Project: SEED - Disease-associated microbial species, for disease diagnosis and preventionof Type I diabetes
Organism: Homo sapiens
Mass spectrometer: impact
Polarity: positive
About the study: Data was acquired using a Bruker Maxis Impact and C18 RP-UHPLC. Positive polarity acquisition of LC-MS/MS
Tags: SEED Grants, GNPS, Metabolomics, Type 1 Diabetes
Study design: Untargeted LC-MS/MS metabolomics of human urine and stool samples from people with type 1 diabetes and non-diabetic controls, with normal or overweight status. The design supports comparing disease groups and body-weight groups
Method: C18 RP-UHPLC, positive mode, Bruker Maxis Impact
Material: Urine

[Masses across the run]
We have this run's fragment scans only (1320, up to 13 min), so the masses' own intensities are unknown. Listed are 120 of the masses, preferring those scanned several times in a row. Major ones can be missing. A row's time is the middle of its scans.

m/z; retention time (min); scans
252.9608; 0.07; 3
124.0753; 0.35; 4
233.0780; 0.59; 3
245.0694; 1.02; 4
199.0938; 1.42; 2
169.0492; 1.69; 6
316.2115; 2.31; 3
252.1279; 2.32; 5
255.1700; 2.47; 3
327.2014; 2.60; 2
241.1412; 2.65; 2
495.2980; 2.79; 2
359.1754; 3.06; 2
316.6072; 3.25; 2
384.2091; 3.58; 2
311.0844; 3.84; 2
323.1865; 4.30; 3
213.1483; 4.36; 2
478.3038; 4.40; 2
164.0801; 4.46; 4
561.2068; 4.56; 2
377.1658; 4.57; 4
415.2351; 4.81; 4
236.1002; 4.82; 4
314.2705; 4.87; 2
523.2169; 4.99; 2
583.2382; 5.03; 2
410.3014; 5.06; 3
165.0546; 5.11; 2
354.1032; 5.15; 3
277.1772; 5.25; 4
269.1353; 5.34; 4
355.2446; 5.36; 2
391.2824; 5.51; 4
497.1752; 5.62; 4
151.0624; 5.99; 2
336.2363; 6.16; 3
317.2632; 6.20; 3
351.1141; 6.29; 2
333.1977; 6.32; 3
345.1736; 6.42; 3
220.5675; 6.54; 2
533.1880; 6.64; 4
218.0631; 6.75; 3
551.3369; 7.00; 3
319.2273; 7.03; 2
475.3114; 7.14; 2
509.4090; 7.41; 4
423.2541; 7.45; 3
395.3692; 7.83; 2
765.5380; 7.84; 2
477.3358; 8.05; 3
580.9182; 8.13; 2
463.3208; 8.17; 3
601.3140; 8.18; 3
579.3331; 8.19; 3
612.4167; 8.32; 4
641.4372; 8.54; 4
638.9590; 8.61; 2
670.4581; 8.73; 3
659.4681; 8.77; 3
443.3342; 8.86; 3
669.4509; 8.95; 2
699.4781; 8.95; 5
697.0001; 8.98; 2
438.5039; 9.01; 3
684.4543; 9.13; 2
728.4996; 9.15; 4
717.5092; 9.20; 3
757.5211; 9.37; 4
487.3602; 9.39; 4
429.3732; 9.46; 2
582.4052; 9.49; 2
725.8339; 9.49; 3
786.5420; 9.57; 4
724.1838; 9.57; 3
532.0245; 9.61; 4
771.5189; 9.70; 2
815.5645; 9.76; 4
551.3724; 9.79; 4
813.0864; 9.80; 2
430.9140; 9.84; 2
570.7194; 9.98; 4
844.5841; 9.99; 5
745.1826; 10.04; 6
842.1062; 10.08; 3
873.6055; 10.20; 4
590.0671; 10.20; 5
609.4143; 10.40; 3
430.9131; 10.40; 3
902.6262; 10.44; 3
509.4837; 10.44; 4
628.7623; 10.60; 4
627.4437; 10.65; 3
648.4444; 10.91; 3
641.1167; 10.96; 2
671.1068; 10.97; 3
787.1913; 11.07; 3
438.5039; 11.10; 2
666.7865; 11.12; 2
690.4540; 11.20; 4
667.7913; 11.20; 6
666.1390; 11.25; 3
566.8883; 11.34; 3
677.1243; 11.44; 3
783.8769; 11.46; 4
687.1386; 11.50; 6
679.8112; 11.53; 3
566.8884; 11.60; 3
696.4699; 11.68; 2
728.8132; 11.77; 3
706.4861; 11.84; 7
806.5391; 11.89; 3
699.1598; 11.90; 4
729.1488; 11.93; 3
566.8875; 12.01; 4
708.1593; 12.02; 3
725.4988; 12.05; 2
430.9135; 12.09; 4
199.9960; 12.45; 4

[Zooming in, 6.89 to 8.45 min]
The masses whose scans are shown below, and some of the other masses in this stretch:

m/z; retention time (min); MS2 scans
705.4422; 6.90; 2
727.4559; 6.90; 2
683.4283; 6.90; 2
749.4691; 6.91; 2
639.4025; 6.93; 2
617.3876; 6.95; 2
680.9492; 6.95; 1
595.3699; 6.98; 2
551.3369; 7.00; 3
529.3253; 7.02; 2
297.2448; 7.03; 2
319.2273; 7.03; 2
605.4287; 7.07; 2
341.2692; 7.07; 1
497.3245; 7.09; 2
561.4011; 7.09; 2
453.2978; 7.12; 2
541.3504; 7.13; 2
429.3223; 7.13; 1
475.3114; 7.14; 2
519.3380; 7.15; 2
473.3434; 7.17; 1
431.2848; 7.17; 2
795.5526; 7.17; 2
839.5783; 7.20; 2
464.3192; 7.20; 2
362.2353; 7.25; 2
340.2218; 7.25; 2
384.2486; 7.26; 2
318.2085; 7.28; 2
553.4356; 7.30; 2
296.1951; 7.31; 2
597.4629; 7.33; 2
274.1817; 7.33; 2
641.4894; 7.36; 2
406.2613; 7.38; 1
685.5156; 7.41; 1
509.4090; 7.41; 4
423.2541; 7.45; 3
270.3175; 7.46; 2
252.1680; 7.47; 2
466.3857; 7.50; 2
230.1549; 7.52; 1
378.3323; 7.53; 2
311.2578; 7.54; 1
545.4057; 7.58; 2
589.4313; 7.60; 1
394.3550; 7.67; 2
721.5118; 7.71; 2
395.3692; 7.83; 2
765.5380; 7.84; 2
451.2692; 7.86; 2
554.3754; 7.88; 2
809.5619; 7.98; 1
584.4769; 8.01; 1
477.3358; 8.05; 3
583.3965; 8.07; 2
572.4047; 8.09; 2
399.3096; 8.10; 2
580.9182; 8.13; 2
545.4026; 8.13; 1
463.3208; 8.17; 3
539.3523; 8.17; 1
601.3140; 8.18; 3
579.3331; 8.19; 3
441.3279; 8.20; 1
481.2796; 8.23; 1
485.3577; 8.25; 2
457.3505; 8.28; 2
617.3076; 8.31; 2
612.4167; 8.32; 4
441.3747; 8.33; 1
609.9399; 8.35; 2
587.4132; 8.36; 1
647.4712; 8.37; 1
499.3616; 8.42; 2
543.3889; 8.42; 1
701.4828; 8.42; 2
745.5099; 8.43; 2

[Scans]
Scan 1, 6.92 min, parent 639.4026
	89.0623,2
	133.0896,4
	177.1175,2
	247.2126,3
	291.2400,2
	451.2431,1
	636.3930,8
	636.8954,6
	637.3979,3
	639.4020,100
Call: Best ion formula, uncertain: C33H60NaO10+. This ion alone may not settle the call.

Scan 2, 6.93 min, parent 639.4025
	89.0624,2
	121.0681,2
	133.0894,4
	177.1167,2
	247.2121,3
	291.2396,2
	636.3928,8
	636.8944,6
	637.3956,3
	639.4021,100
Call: Best ion formula, uncertain: C33H60NaO10+. This ion alone may not settle the call.

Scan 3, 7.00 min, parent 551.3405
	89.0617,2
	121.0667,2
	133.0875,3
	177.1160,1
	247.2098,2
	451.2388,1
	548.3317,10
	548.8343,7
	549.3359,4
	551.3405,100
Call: Fragments with one fitting formula: 89.0617 C4H9O2+. Often a marker: 89.0617 (polyethylene glycol unit); isomers are possible.

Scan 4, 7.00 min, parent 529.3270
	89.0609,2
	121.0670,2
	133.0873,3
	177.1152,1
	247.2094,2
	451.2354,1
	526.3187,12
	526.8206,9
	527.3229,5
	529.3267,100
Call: Composition C26H51NaO7P+; not identified further. This ion alone may not settle the call.

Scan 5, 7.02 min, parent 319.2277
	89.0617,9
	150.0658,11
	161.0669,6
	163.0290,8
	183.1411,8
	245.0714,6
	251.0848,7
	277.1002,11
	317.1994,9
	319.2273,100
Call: Composition C18H32NaO3+; not identified further. This ion alone may not settle the call.

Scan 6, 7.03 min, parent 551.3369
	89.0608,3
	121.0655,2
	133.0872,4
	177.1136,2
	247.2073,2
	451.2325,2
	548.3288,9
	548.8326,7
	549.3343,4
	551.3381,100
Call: Fragments with one fitting formula: 89.0608 C4H9O2+. Often a marker: 89.0608 (polyethylene glycol unit); isomers are possible.

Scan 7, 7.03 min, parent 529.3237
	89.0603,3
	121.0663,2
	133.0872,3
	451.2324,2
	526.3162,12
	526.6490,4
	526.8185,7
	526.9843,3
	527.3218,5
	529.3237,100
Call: Best ion formula, uncertain: C26H51NaO7P+. This ion alone may not settle the call.

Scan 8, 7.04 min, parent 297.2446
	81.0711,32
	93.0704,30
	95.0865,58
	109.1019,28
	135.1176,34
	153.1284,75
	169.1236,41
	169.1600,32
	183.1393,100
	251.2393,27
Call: Composition C18H33O3+; not identified further. This scan alone may not settle the call. (p = 0.98).
Peak assignments: 251.2393 = C17H31O+ (loss of CH2O2); 183.1393 = C11H19O2+ (loss of C7H14O); 169.1600 = C11H21O+ (loss of C7H12O2); 169.1236 = C10H17O2+ (loss of C8H16O); 153.1284 = C10H17O+ (loss of C8H16O2); 135.1176 = C10H15+ (loss of C8H18O3); 109.1019 = C8H13+ (loss of C10H20O3); 95.0865 = C7H11+; 93.0704 = C7H9+; 81.0711 = C6H9+

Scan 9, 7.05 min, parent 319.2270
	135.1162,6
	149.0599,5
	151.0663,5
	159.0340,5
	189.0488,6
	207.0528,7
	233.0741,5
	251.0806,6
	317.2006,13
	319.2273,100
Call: Composition C18H32NaO3+; not identified further. This ion alone may not settle the call.

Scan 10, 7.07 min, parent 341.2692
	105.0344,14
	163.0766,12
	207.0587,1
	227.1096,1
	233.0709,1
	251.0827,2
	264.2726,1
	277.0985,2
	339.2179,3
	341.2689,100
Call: Candidate ion formulas, none certain: C20H37O4+, score 0.29.

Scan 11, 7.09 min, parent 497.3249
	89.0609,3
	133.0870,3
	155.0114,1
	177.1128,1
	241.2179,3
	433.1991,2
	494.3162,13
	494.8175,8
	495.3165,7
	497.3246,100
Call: Fragments with one fitting formula: 89.0609 C4H9O2+. Often a marker: 89.0609 (polyethylene glycol unit); isomers are possible.

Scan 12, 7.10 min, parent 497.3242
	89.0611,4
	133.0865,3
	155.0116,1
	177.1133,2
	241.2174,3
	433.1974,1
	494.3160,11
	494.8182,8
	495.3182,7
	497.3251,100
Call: Fragments with one fitting formula: 89.0611 C4H9O2+. Often a marker: 89.0611 (polyethylene glycol unit); isomers are possible.

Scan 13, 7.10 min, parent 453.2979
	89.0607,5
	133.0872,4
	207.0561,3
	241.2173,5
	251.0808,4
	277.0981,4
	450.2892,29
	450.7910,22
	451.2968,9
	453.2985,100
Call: Best ion formula, uncertain: C27H42NaO4+. This ion alone may not settle the call.

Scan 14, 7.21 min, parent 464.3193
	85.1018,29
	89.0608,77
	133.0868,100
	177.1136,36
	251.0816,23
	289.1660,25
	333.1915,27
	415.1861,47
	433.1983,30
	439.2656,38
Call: Fragments with one fitting formula: 89.0608 C4H9O2+, 85.1018 C6H13+. Often a marker: 89.0608 (polyethylene glycol unit); isomers are possible.

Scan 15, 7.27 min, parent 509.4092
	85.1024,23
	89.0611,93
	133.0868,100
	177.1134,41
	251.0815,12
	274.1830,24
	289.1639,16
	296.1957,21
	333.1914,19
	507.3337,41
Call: Best ion formula, uncertain: C27H57O8+. (p = 0.52).
Possible structures for C27H56O8 [M+H]+ (probability): CCCCCCCCCCCCCOCCOCCOCCOCCOCCOCCOCCO: 0.21; CC(C)CCCCCCCCCCOCCOCCOCCOCCOCCOCCOCCO: 0.04; not listed: 0.75
Peak assignments: 85.1024 = C6H13+

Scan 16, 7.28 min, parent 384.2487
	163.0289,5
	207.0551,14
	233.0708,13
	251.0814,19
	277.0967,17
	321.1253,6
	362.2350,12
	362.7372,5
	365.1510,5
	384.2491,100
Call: Likely calcium adduct ion: CaC16H39N3O3Na+. (p = 0.54)

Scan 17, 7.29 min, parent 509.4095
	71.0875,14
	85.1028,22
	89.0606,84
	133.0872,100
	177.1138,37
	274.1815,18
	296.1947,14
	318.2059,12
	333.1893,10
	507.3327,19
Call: Fragments with one fitting formula: 89.0606 C4H9O2+, 85.1028 C6H13+, 71.0875 C5H11+. Often a marker: 89.0606 (polyethylene glycol unit); isomers are possible.

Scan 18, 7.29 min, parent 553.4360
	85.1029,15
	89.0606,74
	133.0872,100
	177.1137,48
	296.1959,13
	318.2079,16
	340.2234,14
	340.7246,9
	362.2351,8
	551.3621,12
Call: Fragments with one fitting formula: 89.0606 C4H9O2+, 85.1029 C6H13+. Often a marker: 89.0606 (polyethylene glycol unit); isomers are possible.

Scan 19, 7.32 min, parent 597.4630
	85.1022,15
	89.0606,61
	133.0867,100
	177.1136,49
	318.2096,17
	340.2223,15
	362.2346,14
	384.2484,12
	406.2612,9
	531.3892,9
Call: Best ion formula, uncertain: C31H65O10+. The call may need more than this one scan. (p = 0.61).
Possible structures for C31H64O10 [M+H]+ (probability): CCCCOC(C)COC(C)COC(C)COC(C)COC(C)COC(C)COC(C)COC(C)COC(C)CO: 0.09; CCCCOCC(C)OCC(C)OCC(C)OCC(C)OCC(C)OCC(C)OCC(C)OCC(C)OCC(C)O: 0.08; not listed: 0.83
Peak assignments: 531.3892 = C29H55O8+; 177.1136 = C8H17O4+; 133.0867 = C6H13O3+; 89.0606 = C4H9O2+; 85.1022 = C6H13+

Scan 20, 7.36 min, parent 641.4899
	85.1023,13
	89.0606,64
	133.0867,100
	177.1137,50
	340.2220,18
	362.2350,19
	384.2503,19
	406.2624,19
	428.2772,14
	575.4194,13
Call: Best ion formula, uncertain: C33H69O11+. This ion alone may not settle the call. (p = 0.54).
Peak assignments: 575.4194 = C31H59O9+; 177.1137 = C8H17O4+; 133.0867 = C6H13O3+; 89.0606 = C4H9O2+; 85.1023 = C6H13+

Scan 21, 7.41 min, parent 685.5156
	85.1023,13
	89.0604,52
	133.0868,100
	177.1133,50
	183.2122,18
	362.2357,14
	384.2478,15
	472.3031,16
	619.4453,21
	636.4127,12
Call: Ion C35H73O12+, likely [M+H]+ of C35H72O12; structure open. (p = 0.87). Likely class: Organooxygen compounds.
Possible structures for C35H72O12 [M+H]+ (probability): CCCCCCCCCCCCCOCCOCCOCCOCCOCCOCCOCCOCCOCCOCCOCCO: 0.42; CC(C)CCCCCCCCCCOCCOCCOCCOCCOCCOCCOCCOCCOCCOCCOCCO: 0.05; not listed: 0.53
Peak assignments: 619.4453 = C33H63O10+; 183.2122 = C13H27+; 177.1133 = C8H17O4+; 133.0868 = C6H13O3+; 89.0604 = C4H9O2+; 85.1023 = C6H13+

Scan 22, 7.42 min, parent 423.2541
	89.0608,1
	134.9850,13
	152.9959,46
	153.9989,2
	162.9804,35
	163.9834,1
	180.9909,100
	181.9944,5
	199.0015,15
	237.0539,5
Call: Ion C20H40O7P+, likely [M+H]+ of C20H39O7P; structure open. This scan alone may not settle the call. (p = 0.73).
Possible structures for C20H39O7P [M+H]+ (probability): dibutyl 2-dibutoxyphosphorylbutanedioate, CCCCOC(=O)CC(C(=O)OCCCC)P(=O)(OCCCC)OCCCC: 0.45; not listed: 0.55
Peak assignments: 237.0539 = C8H14O6P+ (loss of C12H26O); 180.9909 = C4H6O6P+; 162.9804 = C4H4O5P+; 152.9959 = C3H6O5P+; 134.9850 = C3H4O4P+

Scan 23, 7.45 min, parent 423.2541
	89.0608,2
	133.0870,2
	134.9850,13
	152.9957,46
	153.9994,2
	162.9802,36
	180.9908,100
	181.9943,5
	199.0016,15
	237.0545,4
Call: [M+H]+ of C20H39O7P; best candidate, uncertain: dibutyl 2-dibutoxyphosphorylbutanedioate, CCCCOC(=O)CC(C(=O)OCCCC)P(=O)(OCCCC)OCCCC. This scan alone may not settle the call. (p = 0.52).
Possible structures for C20H39O7P [M+H]+ (probability): dibutyl 2-dibutoxyphosphorylbutanedioate, CCCCOC(=O)CC(C(=O)OCCCC)P(=O)(OCCCC)OCCCC: 0.52; not listed: 0.48
Peak assignments: 237.0545 = C8H14O6P+ (loss of C12H26O); 180.9908 = C4H6O6P+; 162.9802 = C4H4O5P+; 152.9957 = C3H6O5P+; 134.9850 = C3H4O4P+

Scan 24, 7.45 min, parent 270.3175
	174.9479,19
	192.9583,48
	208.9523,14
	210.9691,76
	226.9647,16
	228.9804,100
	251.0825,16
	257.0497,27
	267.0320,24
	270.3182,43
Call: Best ion formula, uncertain: C18H40N+. This scan alone may not settle the call. Some main peaks are unassigned, so the spectrum may be mixed.

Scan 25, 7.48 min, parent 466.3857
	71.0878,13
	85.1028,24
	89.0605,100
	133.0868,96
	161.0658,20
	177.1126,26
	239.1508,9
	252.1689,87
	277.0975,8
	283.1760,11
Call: Fragments with one fitting formula: 89.0605 C4H9O2+, 85.1028 C6H13+. Often a marker: 89.0605 (polyethylene glycol unit); isomers are possible.

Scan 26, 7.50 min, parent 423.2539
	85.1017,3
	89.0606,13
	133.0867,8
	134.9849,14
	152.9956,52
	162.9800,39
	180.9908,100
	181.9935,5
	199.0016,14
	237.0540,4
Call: Fragments with one fitting formula: 89.0606 C4H9O2+. Candidate ion formulas, none certain: C20H40O7P+, score 0.24.

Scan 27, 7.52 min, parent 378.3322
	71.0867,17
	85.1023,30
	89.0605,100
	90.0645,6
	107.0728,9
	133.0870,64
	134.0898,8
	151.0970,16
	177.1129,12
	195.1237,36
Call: Fragments with one fitting formula: 89.0605 C4H9O2+, 85.1023 C6H13+, 71.0867 C5H11+. Often a marker: 89.0605 (polyethylene glycol unit); isomers are possible.

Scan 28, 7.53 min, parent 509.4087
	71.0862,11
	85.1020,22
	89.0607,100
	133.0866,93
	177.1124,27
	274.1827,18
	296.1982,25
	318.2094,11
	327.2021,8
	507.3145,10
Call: Ion C27H57O8+, likely [M+H]+ of C27H56O8; structure open. (p = 0.89). Likely class: Organooxygen compounds.
Possible structures for C27H56O8 [M+H]+ (probability): CCCCCCCCCCCCCOCCOCCOCCOCCOCCOCCOCCO: 0.14; CC(C)CCCCCCCCCCOCCOCCOCCOCCOCCOCCOCCO: 0.08; not listed: 0.78
Peak assignments: 327.2021 = C14H31O8+ (loss of C13H26); 85.1020 = C6H13+; 71.0862 = C5H11+

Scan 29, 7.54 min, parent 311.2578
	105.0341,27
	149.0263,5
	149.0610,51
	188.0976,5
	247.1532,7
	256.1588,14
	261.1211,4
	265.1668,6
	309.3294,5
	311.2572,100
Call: Candidate ion formulas, none certain: C19H35O3+, score 0.46.

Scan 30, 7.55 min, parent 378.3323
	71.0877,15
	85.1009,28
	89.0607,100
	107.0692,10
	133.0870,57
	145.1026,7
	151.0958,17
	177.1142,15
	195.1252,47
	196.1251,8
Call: Fragments with one fitting formula: 107.0692 C4H11O3+, 89.0607 C4H9O2+, 85.1009 C6H13+. Often a marker: 89.0607 (polyethylene glycol unit); isomers are possible.

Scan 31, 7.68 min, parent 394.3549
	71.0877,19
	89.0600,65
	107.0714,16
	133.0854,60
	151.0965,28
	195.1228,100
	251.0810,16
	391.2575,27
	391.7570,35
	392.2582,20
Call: [M+NH4]+ of C21H44O5; a weak lead is 2-[2-[2-(2-tridecoxyethoxy)ethoxy]ethoxy]ethanol, CCCCCCCCCCCCCOCCOCCOCCOCCO or something close to it. (p = 0.58). Likely class: Organooxygen compounds. This scan alone may not settle the call.
Peak assignments: 195.1228 = C8H19O5+ (loss of C13H29N); 151.0965 = C6H15O4+; 107.0714 = C4H11O3+

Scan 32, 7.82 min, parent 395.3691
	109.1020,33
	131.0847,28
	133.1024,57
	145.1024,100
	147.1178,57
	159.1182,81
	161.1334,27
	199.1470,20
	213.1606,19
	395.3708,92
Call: Ion C29H47+, likely [M+H-2H2O]+ of C29H50O2; structure open. (p = 0.88). Likely class: Steroids and steroid derivatives.
Peak assignments: 395.3708 = precursor; 199.1470 = C15H19+ (loss of C14H28); 161.1334 = C12H17+; 159.1182 = C12H15+; 147.1178 = C11H15+; 145.1024 = C11H13+; 133.1024 = C10H13+; 131.0847 = C10H11+; 109.1020 = C8H13+

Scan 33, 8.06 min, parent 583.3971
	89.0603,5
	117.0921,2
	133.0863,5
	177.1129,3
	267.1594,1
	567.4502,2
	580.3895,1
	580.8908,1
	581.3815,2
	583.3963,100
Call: Fragments with one fitting formula: 89.0603 C4H9O2+. Often a marker: 89.0603 (polyethylene glycol unit); isomers are possible.

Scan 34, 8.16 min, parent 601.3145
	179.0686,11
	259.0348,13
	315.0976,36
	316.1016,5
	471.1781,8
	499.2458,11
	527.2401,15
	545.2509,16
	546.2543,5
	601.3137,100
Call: Ion C28H51NaO10P+, likely [M+Na]+ of C28H51O10P; structure open. This scan alone may not settle the call. (p = 0.73).
Peak assignments: 601.3137 = precursor; 545.2509 = C24H43NaO10P+ (loss of C4H8); 527.2401 = C24H41NaO9P+ (loss of C4H10O); 471.1781 = C20H33NaO9P+ (loss of C8H18O)

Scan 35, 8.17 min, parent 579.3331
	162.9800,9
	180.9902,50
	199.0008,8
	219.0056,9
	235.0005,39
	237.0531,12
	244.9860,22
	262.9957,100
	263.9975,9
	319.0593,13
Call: Comes out with scan 34, and the two masses fit one molecule, C28H51O10P, as [M+Na]+ there and [M+H]+ here. The ion is then C28H52O10P+.
Peak assignments: 244.9860 = C8H6O7P+; 180.9902 = C4H6O6P+; 162.9800 = C4H4O5P+

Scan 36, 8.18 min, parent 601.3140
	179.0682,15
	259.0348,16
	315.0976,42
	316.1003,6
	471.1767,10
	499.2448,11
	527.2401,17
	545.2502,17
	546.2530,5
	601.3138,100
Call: Ion C28H51NaO10P+, likely [M+Na]+ of C28H51O10P; structure open. This scan alone may not settle the call. (p = 0.78).
Peak assignments: 601.3138 = precursor; 545.2502 = C24H43NaO10P+ (loss of C4H8); 527.2401 = C24H41NaO9P+ (loss of C4H10O); 471.1767 = C20H33NaO9P+ (loss of C8H18O); 179.0682 = C8H12NaO3+

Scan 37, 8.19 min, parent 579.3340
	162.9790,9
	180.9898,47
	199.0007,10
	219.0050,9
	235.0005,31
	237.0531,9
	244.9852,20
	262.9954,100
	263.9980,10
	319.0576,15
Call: Comes out with scan 34, and together they fit one molecule, C28H51O10P, as [M+Na]+ there and [M+H]+ here. So this ion is probably C28H52O10P+.
Peak assignments: 244.9852 = C8H6O7P+; 219.0050 = C7H8O6P+; 180.9898 = C4H6O6P+; 162.9790 = C4H4O5P+

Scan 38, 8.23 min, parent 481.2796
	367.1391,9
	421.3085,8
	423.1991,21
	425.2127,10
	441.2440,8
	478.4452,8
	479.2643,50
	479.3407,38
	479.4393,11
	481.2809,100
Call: Best ion formula, uncertain: C32H37N2O2+. This scan alone may not settle the call.

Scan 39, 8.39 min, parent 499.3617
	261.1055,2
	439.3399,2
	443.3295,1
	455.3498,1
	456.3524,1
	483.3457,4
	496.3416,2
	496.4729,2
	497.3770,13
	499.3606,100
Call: Neutral losses: HNCO to 456.3524, C2H4O2 to 439.3399.

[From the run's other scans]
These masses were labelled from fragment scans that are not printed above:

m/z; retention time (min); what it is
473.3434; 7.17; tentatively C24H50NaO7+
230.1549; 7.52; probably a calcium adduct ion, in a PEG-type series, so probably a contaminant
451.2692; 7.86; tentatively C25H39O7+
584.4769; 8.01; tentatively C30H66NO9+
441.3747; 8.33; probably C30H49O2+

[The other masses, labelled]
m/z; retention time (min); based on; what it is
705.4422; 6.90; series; likely a PEG-type polymer or detergent, one of a series 44.026 Da apart in neutral mass
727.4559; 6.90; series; likely a PEG-type polymer or detergent, one of a series 44.026 Da apart in neutral mass
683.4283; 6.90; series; likely a PEG-type polymer or detergent, one of a series 44.026 Da apart in neutral mass
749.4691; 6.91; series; likely a PEG-type polymer or detergent, one of a series 44.026 Da apart in neutral mass
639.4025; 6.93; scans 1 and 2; tentatively C33H60NaO10+
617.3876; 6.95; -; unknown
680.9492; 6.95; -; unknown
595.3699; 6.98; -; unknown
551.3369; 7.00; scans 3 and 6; unknown
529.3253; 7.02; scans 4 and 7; probably C26H51NaO7P+
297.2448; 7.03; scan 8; probably C18H33O3+
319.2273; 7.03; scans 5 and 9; probably C18H32NaO3+
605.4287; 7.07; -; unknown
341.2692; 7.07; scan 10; unknown
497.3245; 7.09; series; likely a PEG-type polymer or detergent, one of a series 44.026 Da apart in neutral mass
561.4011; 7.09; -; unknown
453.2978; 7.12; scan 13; tentatively C27H42NaO4+, in a PEG-type series, so probably a contaminant
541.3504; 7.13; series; likely a PEG-type polymer or detergent, one of a series 44.026 Da apart in neutral mass
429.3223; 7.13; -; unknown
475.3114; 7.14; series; likely a PEG-type polymer or detergent, one of a series 44.026 Da apart in neutral mass
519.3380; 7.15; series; likely a PEG-type polymer or detergent, one of a series 44.026 Da apart in neutral mass
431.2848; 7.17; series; likely a PEG-type polymer or detergent, one of a series 44.026 Da apart in neutral mass
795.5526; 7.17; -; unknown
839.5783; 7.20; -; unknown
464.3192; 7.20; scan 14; unknown
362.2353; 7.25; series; likely a PEG-type polymer or detergent, one of a series 44.026 Da apart in neutral mass
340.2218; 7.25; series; likely a PEG-type polymer or detergent, one of a series 44.026 Da apart in neutral mass
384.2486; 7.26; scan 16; probably a calcium adduct ion, in a PEG-type series, so probably a contaminant
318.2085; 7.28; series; likely a PEG-type polymer or detergent, one of a series 44.026 Da apart in neutral mass
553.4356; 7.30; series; likely a PEG-type polymer or detergent, one of a series 44.026 Da apart in neutral mass
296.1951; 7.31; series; likely a PEG-type polymer or detergent, one of a series 44.026 Da apart in neutral mass
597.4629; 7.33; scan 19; tentatively C31H65O10+, in a PEG-type series, so probably a contaminant
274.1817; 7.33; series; likely a PEG-type polymer or detergent, one of a series 44.026 Da apart in neutral mass
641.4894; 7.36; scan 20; tentatively C33H69O11+, in a PEG-type series, so probably a contaminant
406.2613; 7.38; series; likely a PEG-type polymer or detergent, one of a series 44.026 Da apart in neutral mass
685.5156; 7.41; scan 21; probably C35H72O12 [M+H]+, in a PEG-type series, so probably a contaminant
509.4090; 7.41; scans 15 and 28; probably C27H56O8 [M+H]+, in a PEG-type series, so probably a contaminant
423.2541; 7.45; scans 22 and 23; tentatively dibutyl 2-dibutoxyphosphorylbutanedioate, C20H39O7P [M+H]+, usually a lab contaminant
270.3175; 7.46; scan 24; tentatively C18H40N+ (the spectrum may be mixed)
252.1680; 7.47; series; likely a PEG-type polymer or detergent, one of a series 44.026 Da apart in neutral mass
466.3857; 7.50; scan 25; unknown
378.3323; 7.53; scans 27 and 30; unknown
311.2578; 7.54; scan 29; unknown
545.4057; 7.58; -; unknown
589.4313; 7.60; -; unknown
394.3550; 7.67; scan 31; tentatively 2-[2-[2-(2-tridecoxyethoxy)ethoxy]ethoxy]ethanol or an isomer, C21H44O5 [M+NH4]+, usually a lab contaminant
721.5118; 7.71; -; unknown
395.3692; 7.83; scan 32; probably C29H50O2 [M+H-2H2O]+
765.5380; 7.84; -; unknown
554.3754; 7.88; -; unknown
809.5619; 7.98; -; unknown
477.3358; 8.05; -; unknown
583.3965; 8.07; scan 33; unknown
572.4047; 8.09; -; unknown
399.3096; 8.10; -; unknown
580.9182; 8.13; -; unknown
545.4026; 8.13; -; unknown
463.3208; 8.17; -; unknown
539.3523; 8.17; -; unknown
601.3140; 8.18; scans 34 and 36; probably C28H51O10P [M+Na]+
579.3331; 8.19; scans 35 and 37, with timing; probably [M+H]+ of the molecule that gives 601.3140 (C28H51O10P)
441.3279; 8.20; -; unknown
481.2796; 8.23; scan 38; tentatively C32H37N2O2+
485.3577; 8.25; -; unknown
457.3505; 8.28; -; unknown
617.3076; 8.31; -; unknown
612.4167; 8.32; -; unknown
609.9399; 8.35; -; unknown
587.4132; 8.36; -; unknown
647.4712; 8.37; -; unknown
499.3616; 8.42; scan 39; unknown
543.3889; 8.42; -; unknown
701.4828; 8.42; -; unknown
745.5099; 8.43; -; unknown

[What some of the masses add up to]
- At 8.18 min, 2 masses probably come from one molecule, C28H51O10P: 601.3140 [M+Na]+ and 579.3331 [M+H]+.